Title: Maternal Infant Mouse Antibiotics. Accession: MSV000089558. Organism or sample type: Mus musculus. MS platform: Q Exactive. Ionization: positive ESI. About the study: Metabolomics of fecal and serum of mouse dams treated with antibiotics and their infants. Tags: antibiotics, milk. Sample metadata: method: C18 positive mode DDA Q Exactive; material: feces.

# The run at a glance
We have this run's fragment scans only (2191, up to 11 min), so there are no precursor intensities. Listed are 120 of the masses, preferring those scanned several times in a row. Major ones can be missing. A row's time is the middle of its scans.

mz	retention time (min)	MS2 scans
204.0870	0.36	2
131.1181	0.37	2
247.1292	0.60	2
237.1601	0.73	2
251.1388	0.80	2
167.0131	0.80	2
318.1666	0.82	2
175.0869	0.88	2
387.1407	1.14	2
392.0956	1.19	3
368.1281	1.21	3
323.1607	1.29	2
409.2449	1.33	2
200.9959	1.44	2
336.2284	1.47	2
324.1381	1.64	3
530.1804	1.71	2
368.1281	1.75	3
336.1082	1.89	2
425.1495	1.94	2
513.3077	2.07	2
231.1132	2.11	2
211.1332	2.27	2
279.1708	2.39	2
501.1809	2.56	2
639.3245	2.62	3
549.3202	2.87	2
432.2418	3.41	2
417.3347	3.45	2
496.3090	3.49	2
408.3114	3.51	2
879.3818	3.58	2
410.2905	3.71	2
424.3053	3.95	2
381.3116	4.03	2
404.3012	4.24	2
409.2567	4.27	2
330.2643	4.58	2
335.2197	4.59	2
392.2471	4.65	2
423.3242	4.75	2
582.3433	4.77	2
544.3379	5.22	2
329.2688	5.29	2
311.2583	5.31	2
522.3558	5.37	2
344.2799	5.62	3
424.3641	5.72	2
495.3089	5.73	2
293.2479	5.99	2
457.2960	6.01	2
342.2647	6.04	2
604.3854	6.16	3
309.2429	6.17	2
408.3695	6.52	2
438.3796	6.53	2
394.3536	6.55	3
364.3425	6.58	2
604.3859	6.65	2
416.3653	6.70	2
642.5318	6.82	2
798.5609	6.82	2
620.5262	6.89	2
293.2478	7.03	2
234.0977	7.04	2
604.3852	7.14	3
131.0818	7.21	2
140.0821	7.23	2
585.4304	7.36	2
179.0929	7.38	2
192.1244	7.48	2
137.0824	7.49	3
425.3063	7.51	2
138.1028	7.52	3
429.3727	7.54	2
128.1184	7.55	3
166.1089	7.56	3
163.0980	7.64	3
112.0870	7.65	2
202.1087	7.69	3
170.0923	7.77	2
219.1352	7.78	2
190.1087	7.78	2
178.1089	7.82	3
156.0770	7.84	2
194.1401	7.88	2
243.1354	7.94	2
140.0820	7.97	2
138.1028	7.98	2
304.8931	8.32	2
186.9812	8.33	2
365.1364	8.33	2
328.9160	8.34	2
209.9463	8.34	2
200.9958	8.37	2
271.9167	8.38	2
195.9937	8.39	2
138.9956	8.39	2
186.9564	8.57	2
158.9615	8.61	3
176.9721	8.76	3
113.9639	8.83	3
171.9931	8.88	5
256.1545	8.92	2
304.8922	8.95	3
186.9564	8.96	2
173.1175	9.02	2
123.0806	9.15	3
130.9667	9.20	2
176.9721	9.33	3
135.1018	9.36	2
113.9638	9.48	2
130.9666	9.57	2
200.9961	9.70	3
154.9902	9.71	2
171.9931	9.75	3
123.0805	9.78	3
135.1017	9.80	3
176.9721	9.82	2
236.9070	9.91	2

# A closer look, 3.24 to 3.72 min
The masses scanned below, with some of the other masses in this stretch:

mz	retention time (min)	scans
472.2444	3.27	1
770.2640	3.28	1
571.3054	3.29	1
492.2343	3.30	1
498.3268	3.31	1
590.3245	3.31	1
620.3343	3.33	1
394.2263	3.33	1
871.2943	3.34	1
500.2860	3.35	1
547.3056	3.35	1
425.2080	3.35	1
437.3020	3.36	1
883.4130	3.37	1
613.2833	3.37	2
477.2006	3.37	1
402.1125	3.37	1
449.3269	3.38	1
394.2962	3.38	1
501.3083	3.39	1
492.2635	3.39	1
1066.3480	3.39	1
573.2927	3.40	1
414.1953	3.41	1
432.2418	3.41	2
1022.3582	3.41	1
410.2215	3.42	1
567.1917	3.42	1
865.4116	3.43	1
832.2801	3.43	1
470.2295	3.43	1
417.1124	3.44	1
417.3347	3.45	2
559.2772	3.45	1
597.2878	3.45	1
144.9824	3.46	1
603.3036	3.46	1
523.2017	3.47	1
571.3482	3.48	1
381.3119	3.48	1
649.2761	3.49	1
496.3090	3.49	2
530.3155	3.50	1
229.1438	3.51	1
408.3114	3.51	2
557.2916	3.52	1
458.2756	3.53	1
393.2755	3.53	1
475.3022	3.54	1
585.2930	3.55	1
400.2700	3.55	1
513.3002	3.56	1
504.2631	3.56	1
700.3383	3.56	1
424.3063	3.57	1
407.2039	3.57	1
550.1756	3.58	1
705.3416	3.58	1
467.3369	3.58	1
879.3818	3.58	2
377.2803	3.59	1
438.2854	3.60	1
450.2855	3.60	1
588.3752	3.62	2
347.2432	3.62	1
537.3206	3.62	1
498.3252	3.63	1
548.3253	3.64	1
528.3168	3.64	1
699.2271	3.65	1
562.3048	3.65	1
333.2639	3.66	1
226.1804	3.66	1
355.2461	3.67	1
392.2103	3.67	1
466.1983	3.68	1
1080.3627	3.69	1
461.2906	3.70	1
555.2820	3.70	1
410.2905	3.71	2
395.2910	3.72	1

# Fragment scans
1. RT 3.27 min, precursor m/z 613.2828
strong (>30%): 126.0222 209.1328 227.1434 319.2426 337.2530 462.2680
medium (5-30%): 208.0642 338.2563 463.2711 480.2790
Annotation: Tentatively 3-Sulfocholyltaurine, CC(CCC(=O)NCCS(=O)(=O)O)C1CCC2C3C(O)CC4CC(OS(=O)(=O)O)CCC4(C)C3CC(O)C12C or a related isomer (C26H45NO10S2, [M+NH4]+). Confidence 0.52. Likely class: Steroids and steroid derivatives.
Peak assignments: 227.1434 C16H19O+; 208.0642 C7H14NO4S+; 126.0222 C2H8NO3S+
Possible structures for C26H45NO10S2 [M+NH4]+ (probability): 3-Sulfocholyltaurine, CC(CCC(=O)NCCS(=O)(=O)O)C1CCC2C3C(O)CC4CC(OS(=O)(=O)O)CCC4(C)C3CC(O)C12C: 0.36; CC(CCC(=O)NCCS(=O)(=O)O)C1CCC2C3C(OS(=O)(=O)O)CC4CC(O)CCC4(C)C3CC(O)C12C: 0.10; something else: 0.54

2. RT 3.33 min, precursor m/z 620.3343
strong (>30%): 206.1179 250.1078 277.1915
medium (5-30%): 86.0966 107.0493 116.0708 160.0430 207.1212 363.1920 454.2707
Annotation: Best ion formula, uncertain: C35H46N3O7+. A better scan would help confirm this. Confidence 0.71.
Peak assignments: 454.2707 C26H36N3O4+; 363.1920 C19H27N2O5+; 277.1915 C16H25N2O2+; 250.1078 C13H16NO4+; 206.1179 C12H16NO2+; 116.0708 C5H10NO2+; 107.0493 C7H7O+; 86.0966 C5H12N+

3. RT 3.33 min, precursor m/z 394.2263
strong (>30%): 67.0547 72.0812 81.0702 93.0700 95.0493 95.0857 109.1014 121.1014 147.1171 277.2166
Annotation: Best ion formula, uncertain: C18H36NO6S+. Confidence 0.50.
Peak assignments: 147.1171 C11H15+; 121.1014 C9H13+; 109.1014 C8H13+; 95.0857 C7H11+; 95.0493 C6H7O+; 93.0700 C7H9+; 81.0702 C6H9+; 72.0812 C4H10N+; 67.0547 C5H7+

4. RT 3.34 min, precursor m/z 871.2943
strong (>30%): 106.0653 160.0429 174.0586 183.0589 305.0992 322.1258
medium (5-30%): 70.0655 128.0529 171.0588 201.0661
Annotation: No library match. No confident formula. Fragments with one fitting formula: 106.0653 C7H8N+, 70.0655 C4H8N+.

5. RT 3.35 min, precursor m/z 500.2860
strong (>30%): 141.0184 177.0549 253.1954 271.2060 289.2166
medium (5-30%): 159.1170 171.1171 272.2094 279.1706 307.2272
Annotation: Tentatively 11-beta-hydroxyandrosterone-3-glucuronide, CC12CC(O)C3C(CCC4CC(OC5OC(C(=O)O)C(O)C(O)C5O)CCC43C)C1CCC2=O or a related isomer (C25H38O9, [M+NH4]+). Confidence 0.51.
Peak assignments: 307.2272 C19H31O3+; 289.2166 C19H29O2+; 271.2060 C19H27O+; 253.1954 C19H25+; 177.0549 C10H9O3+; 171.1171 C13H15+; 159.1170 C12H15+; 141.0184 C6H5O4+
Possible structures for C25H38O9 [M+NH4]+ (probability): 11-beta-hydroxyandrosterone-3-glucuronide, CC12CC(O)C3C(CCC4CC(OC5OC(C(=O)O)C(O)C(O)C5O)CCC43C)C1CCC2=O: 0.41; CC12CCC3C(CCC4CC(OC5OC(C(=O)O)C(O)C(O)C5O)CC(O)C43C)C1CCC2=O: 0.07; something else: 0.52

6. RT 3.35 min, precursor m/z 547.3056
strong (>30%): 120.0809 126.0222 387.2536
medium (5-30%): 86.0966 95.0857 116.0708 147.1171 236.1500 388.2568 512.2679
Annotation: Ion C26H47N2O8S+, likely [M+NH4]+ of C26H43NO8S; structure open. Confidence 0.83.
Peak assignments: 512.2679 C26H42NO7S+; 387.2536 C24H35O4+; 236.1500 C10H22NO5+; 147.1171 C11H15+; 126.0222 C2H8NO3S+; 120.0809 C8H10N+; 116.0708 C5H10NO2+; 95.0857 C7H11+; 86.0966 C5H12N+

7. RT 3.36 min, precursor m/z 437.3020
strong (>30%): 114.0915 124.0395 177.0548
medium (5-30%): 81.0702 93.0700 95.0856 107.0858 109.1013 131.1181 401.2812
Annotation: Best ion formula, uncertain: C24H41N2O5+. Another ion of the same compound would help confirm this. Confidence 0.76.
Peak assignments: 401.2812 C24H37N2O3+; 177.0548 C10H9O3+; 131.1181 C6H15N2O+; 124.0395 C6H6NO2+; 114.0915 C6H12NO+; 109.1013 C8H13+; 107.0858 C8H11+; 95.0856 C7H11+; 93.0700 C7H9+; 81.0702 C6H9+

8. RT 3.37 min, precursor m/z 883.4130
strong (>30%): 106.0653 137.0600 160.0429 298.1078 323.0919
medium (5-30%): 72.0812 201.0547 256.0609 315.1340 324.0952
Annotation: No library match. No confident formula. Fragments with one fitting formula: 137.0600 C8H9O2+, 106.0653 C7H8N+, 72.0812 C4H10N+.

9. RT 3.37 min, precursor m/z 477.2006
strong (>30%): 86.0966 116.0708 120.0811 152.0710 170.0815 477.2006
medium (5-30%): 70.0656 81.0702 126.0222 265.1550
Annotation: Ion C25H30N2NaO6+, likely [M+Na]+ of C25H30N2O6; structure open. Another ion of the same compound would help confirm this. Confidence 0.89.
Peak assignments: 477.2006 precursor; 265.1550 C14H21N2O3+; 170.0815 C8H12NO3+; 152.0710 C8H10NO2+; 120.0811 C8H10N+; 116.0708 C5H10NO2+; 86.0966 C5H12N+; 81.0702 C6H9+; 70.0656 C4H8N+

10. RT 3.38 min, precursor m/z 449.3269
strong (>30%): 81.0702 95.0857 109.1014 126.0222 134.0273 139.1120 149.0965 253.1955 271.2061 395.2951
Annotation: Best ion formula, uncertain: C27H45O5+. Confidence 0.89.
Peak assignments: 395.2951 C27H39O2+; 271.2061 C19H27O+; 149.0965 C10H13O+; 139.1120 C9H15O+; 109.1014 C8H13+; 95.0857 C7H11+; 81.0702 C6H9+

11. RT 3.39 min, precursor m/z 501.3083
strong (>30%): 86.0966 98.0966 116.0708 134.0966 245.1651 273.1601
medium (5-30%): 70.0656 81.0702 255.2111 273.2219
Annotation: Best ion formula, uncertain: C27H41N4O5+. Confidence 0.78.
Peak assignments: 273.2219 C19H29O+; 273.1601 C16H21N2O2+; 255.2111 C19H27+; 245.1651 C15H21N2O+; 134.0966 C9H12N+; 116.0708 C5H10NO2+; 98.0966 C6H12N+; 86.0966 C5H12N+; 81.0702 C6H9+; 70.0656 C4H8N+

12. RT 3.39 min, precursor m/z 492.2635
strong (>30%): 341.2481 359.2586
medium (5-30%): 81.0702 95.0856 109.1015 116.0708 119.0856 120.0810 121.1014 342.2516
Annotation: Ion C23H42NO8S+, likely [M+NH4]+ of C23H38O8S; structure open.

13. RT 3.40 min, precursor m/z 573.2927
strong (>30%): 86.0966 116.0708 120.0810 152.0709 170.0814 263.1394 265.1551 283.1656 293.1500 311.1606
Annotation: Best ion formula, uncertain: C29H41N4O8+. Another ion of the same compound would help confirm this. Confidence 0.72.
Peak assignments: 311.1606 C15H23N2O5+; 293.1500 C15H21N2O4+; 283.1656 C14H23N2O4+; 265.1551 C14H21N2O3+; 263.1394 C14H19N2O3+; 170.0814 C8H12NO3+; 152.0709 C8H10NO2+; 120.0810 C8H10N+; 116.0708 C5H10NO2+; 86.0966 C5H12N+

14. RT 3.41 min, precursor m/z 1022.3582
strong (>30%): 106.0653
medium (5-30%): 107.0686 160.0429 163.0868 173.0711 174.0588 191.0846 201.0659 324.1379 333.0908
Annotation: Tentatively CC1(C)SC(CNC(=O)C(NC(=O)C(NC(=O)C(NC(=O)C(NC(=O)C(N)c2ccccc2)C2NC(C(=O)O)C(C)(C)S2)c2ccccc2)C2NC(C(=O)O)C(C)(C)S2)c2ccccc2)NC1C(=O)O or a related isomer (C47H59N9O11S3, [M+H]+). Confidence 0.50.
Peak assignments: 191.0846 C7H15N2O2S+; 174.0588 C7H12NO2S+; 173.0711 C10H9N2O+; 163.0868 C9H11N2O+; 160.0429 C6H10NO2S+; 106.0653 C7H8N+

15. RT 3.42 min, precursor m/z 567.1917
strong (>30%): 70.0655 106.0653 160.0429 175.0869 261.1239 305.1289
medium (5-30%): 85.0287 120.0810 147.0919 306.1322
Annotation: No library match. Candidate ion formulas, none certain: C28H31N4O7S+ 0.17. Fragments with one fitting formula: 147.0919 C9H11N2+, 120.0810 C8H10N+, 106.0653 C7H8N+, 85.0287 C4H5O2+, 70.0655 C4H8N+. Commonly read as 120.0810 (phenylalanine immonium), 70.0655 (proline immonium), though other structures fit.

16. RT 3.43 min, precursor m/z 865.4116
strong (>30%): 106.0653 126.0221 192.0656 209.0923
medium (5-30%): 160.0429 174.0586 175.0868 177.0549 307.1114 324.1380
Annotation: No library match. No confident formula. Fragments with one fitting formula: 106.0653 C7H8N+.

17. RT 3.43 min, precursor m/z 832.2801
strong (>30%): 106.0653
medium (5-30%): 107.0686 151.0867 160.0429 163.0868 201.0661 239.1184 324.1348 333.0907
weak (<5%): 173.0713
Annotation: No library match. No confident formula. Fragments with one fitting formula: 151.0867 C8H11N2O+, 106.0653 C7H8N+.

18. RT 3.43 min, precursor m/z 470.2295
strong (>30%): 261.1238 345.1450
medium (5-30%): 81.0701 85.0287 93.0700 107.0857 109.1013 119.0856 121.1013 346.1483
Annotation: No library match. Candidate ion formulas, none certain: C25H32N3O6+ 0.57. If right, neutral C25H31N3O6, [M+H]+. Assuming C25H32N3O6+: assigned ions: 345.1450 C18H21N2O5+, 261.1238 C14H17N2O3+, 121.1013 C9H13+, 119.0856 C9H11+, 109.1013 C8H13+, 107.0857 C8H11+, 93.0700 C7H9+, 85.0287 C4H5O2+, 81.0701 C6H9+.

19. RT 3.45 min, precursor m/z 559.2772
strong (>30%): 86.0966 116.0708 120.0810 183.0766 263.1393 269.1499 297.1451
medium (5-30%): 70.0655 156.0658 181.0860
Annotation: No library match. Candidate ion formulas, none certain: C28H39N4O8+ 0.31. Fragments with one fitting formula: 156.0658 C7H10NO3+, 120.0810 C8H10N+, 116.0708 C5H10NO2+, 86.0966 C5H12N+, 70.0655 C4H8N+. Commonly read as 120.0810 (phenylalanine immonium), 86.0966 (leucine or isoleucine immonium), though other structures fit.

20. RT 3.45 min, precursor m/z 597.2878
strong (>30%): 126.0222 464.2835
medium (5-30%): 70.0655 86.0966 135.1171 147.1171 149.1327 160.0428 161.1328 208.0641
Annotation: Likely Taurochenodeoxycholic acid 3-sulfate, CC(CCC(=O)NCCS(=O)(=O)O)C1CCC2C3C(O)CC4CC(OS(=O)(=O)O)CCC4(C)C3CCC12C or a close isomer (C26H45NO9S2, [M+NH4]+). Confidence 0.73. Likely class: Steroids and steroid derivatives.
Peak assignments: 208.0641 C7H14NO4S+; 161.1328 C12H17+; 160.0428 C6H10NO2S+; 149.1327 C11H17+; 147.1171 C11H15+; 135.1171 C10H15+; 126.0222 C2H8NO3S+; 86.0966 C5H12N+; 70.0655 C4H8N+
Possible structures for C26H45NO9S2 [M+NH4]+ (probability): Taurochenodeoxycholic acid 3-sulfate, CC(CCC(=O)NCCS(=O)(=O)O)C1CCC2C3C(O)CC4CC(OS(=O)(=O)O)CCC4(C)C3CCC12C: 0.36; Taurochenodeoxycholic acid 7-sulfate, CC(CCC(=O)NCCS(=O)(=O)O)C1CCC2C3C(OS(=O)(=O)O)CC4CC(O)CCC4(C)C3CCC12C: 0.13; taurodeoxycholic acid 3-sulfate, CC(CCC(=O)NCCS(=O)(=O)O)C1CCC2C3CCC4CC(OS(=O)(=O)O)CCC4(C)C3CC(O)C12C: 0.05; something else: 0.46

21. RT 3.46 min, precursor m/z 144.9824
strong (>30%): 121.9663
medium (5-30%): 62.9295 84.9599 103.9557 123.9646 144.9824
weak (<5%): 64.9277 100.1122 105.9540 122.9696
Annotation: Likely inorganic or metal-containing ion. Confidence 0.80.

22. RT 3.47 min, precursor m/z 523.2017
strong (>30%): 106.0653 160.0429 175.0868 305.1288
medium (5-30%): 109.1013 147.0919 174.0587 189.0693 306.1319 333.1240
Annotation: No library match. Candidate ion formulas, none certain: C27H31N4O5S+ 0.28. Fragments with one fitting formula: 147.0919 C9H11N2+, 109.1013 C8H13+, 106.0653 C7H8N+.

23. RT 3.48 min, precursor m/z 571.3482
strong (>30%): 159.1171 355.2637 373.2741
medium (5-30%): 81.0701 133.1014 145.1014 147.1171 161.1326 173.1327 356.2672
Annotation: Ion C30H51O10+, likely [M+H]+ of C30H50O10; structure open. Confidence 0.97. Likely class: Steroids and steroid derivatives.
Peak assignments: 373.2741 C24H37O3+; 173.1327 C13H17+; 161.1326 C12H17+; 159.1171 C12H15+; 147.1171 C11H15+; 145.1014 C11H13+; 133.1014 C10H13+; 81.0701 C6H9+
Possible structures for C30H50O10 [M+H]+ (probability): CC(CCC(=O)O)C1CCC2C3C(O)C(O)C4CC(OC5OC(CO)C(O)C(O)C5O)CCC4(C)C3CCC12C: 0.10; CC(CCC(=O)O)C1CCC2C3C(O)C(OC4OC(CO)C(O)C(O)C4O)C4CC(O)CCC4(C)C3CCC12C (in silico): 0.06; something else: 0.84

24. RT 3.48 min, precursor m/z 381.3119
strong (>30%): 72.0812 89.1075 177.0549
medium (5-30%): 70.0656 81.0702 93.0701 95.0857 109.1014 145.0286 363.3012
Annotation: Ion C22H41N2O3+, likely [M+H]+ of C22H40N2O3; structure open. Confidence 0.78.
Peak assignments: 363.3012 C22H39N2O2+; 177.0549 C10H9O3+; 145.0286 C9H5O2+; 109.1014 C8H13+; 95.0857 C7H11+; 93.0701 C7H9+; 89.1075 C4H13N2+; 81.0702 C6H9+; 72.0812 C4H10N+; 70.0656 C4H8N+
Possible structures for C22H40N2O3 [M+H]+ (probability): CCCCCC(O)C=CC1CCC(=O)C1CCCCC(=O)NCCCCN (in silico): 0.11; something else: 0.89

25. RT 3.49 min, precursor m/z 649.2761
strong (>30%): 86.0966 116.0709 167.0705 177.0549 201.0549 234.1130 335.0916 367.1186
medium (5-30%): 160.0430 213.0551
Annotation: Ion C35H41N2O10+, likely [M+H]+ of C35H40N2O10; structure open. Confidence 0.80.
Peak assignments: 367.1186 C21H19O6+; 335.0916 C20H15O5+; 234.1130 C13H16NO3+; 213.0551 C13H9O3+; 201.0549 C12H9O3+; 177.0549 C10H9O3+; 167.0705 C9H11O3+; 116.0709 C5H10NO2+; 86.0966 C5H12N+
Possible structures for C35H40N2O10 [M+H]+ (probability): COc1cc(C=CC(=O)NCCCCNC(=O)C=Cc2cc(OC)c3c(c2)C(CO)C(c2cc(OC)c(O)c(OC)c2)O3)ccc1O (in silico): 0.10; something else: 0.90

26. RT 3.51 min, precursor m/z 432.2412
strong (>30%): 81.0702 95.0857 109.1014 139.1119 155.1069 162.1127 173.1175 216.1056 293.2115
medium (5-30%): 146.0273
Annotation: Best ion formula, uncertain: C21H38NO6S+. A better scan would help confirm this. Confidence 0.67.
Peak assignments: 293.2115 C18H29O3+; 216.1056 C10H18NO2S+; 173.1175 C9H17O3+; 162.1127 C7H16NO3+; 155.1069 C9H15O2+; 146.0273 C5H8NO2S+; 139.1119 C9H15O+; 109.1014 C8H13+; 95.0857 C7H11+; 81.0702 C6H9+

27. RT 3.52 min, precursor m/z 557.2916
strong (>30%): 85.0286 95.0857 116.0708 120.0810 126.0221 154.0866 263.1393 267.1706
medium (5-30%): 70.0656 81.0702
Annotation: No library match. Candidate ion formulas, none certain: C23H45N2O13+ 0.21. Fragments with one fitting formula: 154.0866 C8H12NO2+, 120.0810 C8H10N+, 116.0708 C5H10NO2+, 95.0857 C7H11+, 85.0286 C4H5O2+, 81.0702 C6H9+, 70.0656 C4H8N+. Commonly read as 120.0810 (phenylalanine immonium), 70.0656 (proline immonium), though other structures fit.

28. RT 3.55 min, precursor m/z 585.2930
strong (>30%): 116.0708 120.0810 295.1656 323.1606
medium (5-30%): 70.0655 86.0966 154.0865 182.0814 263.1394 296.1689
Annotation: Ion C30H41N4O8+, likely [M+H]+ of C30H40N4O8; structure open. Confidence 0.86.
Peak assignments: 323.1606 C16H23N2O5+; 295.1656 C15H23N2O4+; 263.1394 C14H19N2O3+; 182.0814 C9H12NO3+; 154.0865 C8H12NO2+; 120.0810 C8H10N+; 116.0708 C5H10NO2+; 86.0966 C5H12N+; 70.0655 C4H8N+

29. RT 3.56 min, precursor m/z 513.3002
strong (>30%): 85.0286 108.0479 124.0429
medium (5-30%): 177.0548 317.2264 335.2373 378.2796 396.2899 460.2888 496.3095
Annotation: Best ion formula, uncertain: C26H45N2O6S+. A better scan would help confirm this. Confidence 0.73.
Peak assignments: 177.0548 C10H9O3+; 124.0429 C3H10NO2S+; 108.0479 C3H10NOS+; 85.0286 C4H5O2+

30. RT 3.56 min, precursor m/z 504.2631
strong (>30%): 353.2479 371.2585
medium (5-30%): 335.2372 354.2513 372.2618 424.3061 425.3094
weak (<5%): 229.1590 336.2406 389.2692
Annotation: Best ion formula, uncertain: C24H42NO8S+.

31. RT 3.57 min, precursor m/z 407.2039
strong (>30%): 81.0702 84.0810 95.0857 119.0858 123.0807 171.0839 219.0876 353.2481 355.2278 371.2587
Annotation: Ion C18H35N2O4S2+, likely [M+H]+ of C18H34N2O4S2; structure open. A better scan would help confirm this. Confidence 0.73.
Peak assignments: 219.0876 C10H19OS2+; 171.0839 C9H15OS+; 123.0807 C8H11O+; 119.0858 C9H11+; 95.0857 C7H11+; 84.0810 C5H10N+; 81.0702 C6H9+

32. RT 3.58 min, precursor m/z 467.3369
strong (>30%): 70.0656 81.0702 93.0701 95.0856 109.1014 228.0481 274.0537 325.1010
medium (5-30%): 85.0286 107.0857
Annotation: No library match. No confident formula. Fragments with one fitting formula: 109.1014 C8H13+, 107.0857 C8H11+, 95.0856 C7H11+, 93.0701 C7H9+, 85.0286 C4H5O2+, 81.0702 C6H9+, 70.0656 C4H8N+. Commonly read as 70.0656 (proline immonium), though other structures fit.

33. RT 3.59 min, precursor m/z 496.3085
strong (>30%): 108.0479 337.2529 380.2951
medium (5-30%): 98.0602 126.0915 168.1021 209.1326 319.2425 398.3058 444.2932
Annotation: [M+H]+ of C27H45NO5S; best candidate, uncertain: CC(CCC(=O)NCCS(C)=O)C1CCC2C3C(=O)CC4CC(O)CCC4(C)C3CC(O)C12C. A better scan would help confirm this. Confidence 0.57.
Peak assignments: 398.3058 C26H40NO2+; 380.2951 C26H38NO+; 337.2529 C24H33O+; 319.2425 C24H31+; 209.1326 C16H17+; 168.1021 C9H14NO2+; 126.0915 C7H12NO+; 108.0479 C3H10NOS+; 98.0602 C5H8NO+
Possible structures for C27H45NO5S [M+H]+ (probability): CC(CCC(=O)NCCS(C)=O)C1CCC2C3C(=O)CC4CC(O)CCC4(C)C3CC(O)C12C: 0.57; something else: 0.43

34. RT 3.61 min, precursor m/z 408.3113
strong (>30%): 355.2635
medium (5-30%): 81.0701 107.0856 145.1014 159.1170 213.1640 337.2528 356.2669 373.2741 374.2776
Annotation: Tentatively 7alpha-hydroxy-3-oxo-5beta-cholan-24-oate, CC(CCC(=O)O)C1CCC2C3C(O)CC4CC(=O)CCC4(C)C3CCC12C or a related isomer (C24H38O4, [M+NH4]+). Confidence 0.69.
Peak assignments: 373.2741 C24H37O3+; 355.2635 C24H35O2+; 337.2528 C24H33O+; 213.1640 C16H21+; 159.1170 C12H15+; 145.1014 C11H13+; 107.0856 C8H11+; 81.0701 C6H9+

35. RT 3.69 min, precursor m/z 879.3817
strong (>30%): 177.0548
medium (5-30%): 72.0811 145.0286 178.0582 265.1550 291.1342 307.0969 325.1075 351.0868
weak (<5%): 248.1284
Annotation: Best ion formula, uncertain: C48H55N4O12+. Confidence 0.89.
Peak assignments: 351.0868 C20H15O6+; 325.1075 C19H17O5+; 307.0969 C19H15O4+; 291.1342 C15H19N2O4+; 265.1550 C14H21N2O3+; 248.1284 C14H18NO3+; 177.0548 C10H9O3+; 145.0286 C9H5O2+; 72.0811 C4H10N+

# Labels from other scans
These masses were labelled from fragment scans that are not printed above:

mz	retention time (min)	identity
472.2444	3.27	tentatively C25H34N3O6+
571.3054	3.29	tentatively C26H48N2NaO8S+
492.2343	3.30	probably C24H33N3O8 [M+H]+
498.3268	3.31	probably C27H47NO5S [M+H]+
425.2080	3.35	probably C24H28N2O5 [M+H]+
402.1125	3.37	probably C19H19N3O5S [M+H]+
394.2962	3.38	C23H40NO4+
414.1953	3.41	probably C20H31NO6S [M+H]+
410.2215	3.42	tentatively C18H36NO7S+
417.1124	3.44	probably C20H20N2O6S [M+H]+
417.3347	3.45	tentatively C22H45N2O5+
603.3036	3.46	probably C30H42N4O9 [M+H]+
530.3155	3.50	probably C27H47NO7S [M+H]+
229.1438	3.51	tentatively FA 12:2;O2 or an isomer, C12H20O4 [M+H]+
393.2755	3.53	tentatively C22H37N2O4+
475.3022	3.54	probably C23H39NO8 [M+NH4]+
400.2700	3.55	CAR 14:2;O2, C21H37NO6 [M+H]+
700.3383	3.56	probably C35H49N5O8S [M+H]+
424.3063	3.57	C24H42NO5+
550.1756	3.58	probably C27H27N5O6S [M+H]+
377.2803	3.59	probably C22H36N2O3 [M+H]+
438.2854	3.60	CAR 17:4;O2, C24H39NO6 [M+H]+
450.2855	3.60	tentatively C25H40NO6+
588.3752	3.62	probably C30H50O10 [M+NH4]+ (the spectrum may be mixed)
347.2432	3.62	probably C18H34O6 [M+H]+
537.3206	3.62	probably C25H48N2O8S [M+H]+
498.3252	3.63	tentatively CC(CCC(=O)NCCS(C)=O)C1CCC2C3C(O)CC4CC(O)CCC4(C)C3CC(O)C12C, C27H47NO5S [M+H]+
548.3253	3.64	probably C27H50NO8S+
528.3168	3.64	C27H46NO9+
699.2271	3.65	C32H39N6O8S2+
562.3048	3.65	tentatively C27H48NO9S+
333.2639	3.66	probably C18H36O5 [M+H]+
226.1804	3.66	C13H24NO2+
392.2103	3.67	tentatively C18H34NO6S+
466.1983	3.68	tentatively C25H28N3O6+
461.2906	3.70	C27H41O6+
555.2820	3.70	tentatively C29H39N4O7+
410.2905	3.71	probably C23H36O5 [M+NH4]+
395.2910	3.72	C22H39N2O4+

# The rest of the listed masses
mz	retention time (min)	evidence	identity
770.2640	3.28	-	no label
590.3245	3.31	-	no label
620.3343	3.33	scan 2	tentatively C35H46N3O7+
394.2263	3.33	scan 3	tentatively C18H36NO6S+
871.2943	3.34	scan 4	no label
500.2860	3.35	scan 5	tentatively 11-beta-hydroxyandrosterone-3-glucuronide or an isomer, C25H38O9 [M+NH4]+
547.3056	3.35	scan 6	probably C26H43NO8S [M+NH4]+
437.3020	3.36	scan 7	tentatively C24H41N2O5+
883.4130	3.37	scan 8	no label
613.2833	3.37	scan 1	tentatively 3-Sulfocholyltaurine or an isomer, C26H45NO10S2 [M+NH4]+
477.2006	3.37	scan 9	probably C25H30N2O6 [M+Na]+
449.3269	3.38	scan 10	tentatively C27H45O5+
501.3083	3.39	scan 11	tentatively C27H41N4O5+
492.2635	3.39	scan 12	probably C23H38O8S [M+NH4]+
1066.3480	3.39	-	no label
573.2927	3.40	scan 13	tentatively C29H41N4O8+
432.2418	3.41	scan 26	tentatively C21H38NO6S+
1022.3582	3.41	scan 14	tentatively CC1(C)SC(CNC(=O)C(NC(=O)C(NC(=O)C(NC(=O)C(NC(=O)C(N)c2ccccc2)C2NC(C(=O)O)C(C)(C)S2)c2ccccc2)C2NC(C(=O)O)C(C)(C)S2)c2ccccc2)NC1C(=O)O or an isomer, C47H59N9O11S3 [M+H]+
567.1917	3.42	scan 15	no label
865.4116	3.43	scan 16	no label
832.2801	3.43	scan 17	no label
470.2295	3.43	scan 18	no label
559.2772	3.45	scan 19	no label
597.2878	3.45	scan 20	likely Taurochenodeoxycholic acid 3-sulfate or an isomer, C26H45NO9S2 [M+NH4]+
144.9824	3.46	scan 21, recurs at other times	probably an inorganic or metal-containing ion (perhaps background, or a peak's tail)
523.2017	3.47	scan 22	no label
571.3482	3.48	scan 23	probably C30H50O10 [M+H]+
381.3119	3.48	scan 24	probably C22H40N2O3 [M+H]+
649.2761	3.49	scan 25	probably C35H40N2O10 [M+H]+
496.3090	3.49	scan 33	tentatively CC(CCC(=O)NCCS(C)=O)C1CCC2C3C(=O)CC4CC(O)CCC4(C)C3CC(O)C12C, C27H45NO5S [M+H]+
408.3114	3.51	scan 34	tentatively 7alpha-hydroxy-3-oxo-5beta-cholan-24-oate or an isomer, C24H38O4 [M+NH4]+
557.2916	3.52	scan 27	no label
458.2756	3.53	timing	probably [M+H]+ of the molecule that gives 475.3022 (C23H39NO8)
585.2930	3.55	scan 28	probably C30H40N4O8 [M+H]+
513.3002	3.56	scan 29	tentatively C26H45N2O6S+
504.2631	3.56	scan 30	tentatively C24H42NO8S+
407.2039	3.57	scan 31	probably C18H34N2O4S2 [M+H]+
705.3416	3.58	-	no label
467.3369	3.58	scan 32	no label
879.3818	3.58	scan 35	tentatively C48H55N4O12+
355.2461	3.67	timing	probably [M+Na]+ of the molecule that gives 333.2639 (C18H36O5)
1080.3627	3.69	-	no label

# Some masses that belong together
- At 3.54 min, 2 masses probably come from one molecule, C23H39NO8: 475.3022 [M+NH4]+ and 458.2756 [M+H]+.
- At 3.66 min, 2 masses probably come from one molecule, C18H36O5: 333.2639 [M+H]+ and 355.2461 [M+Na]+.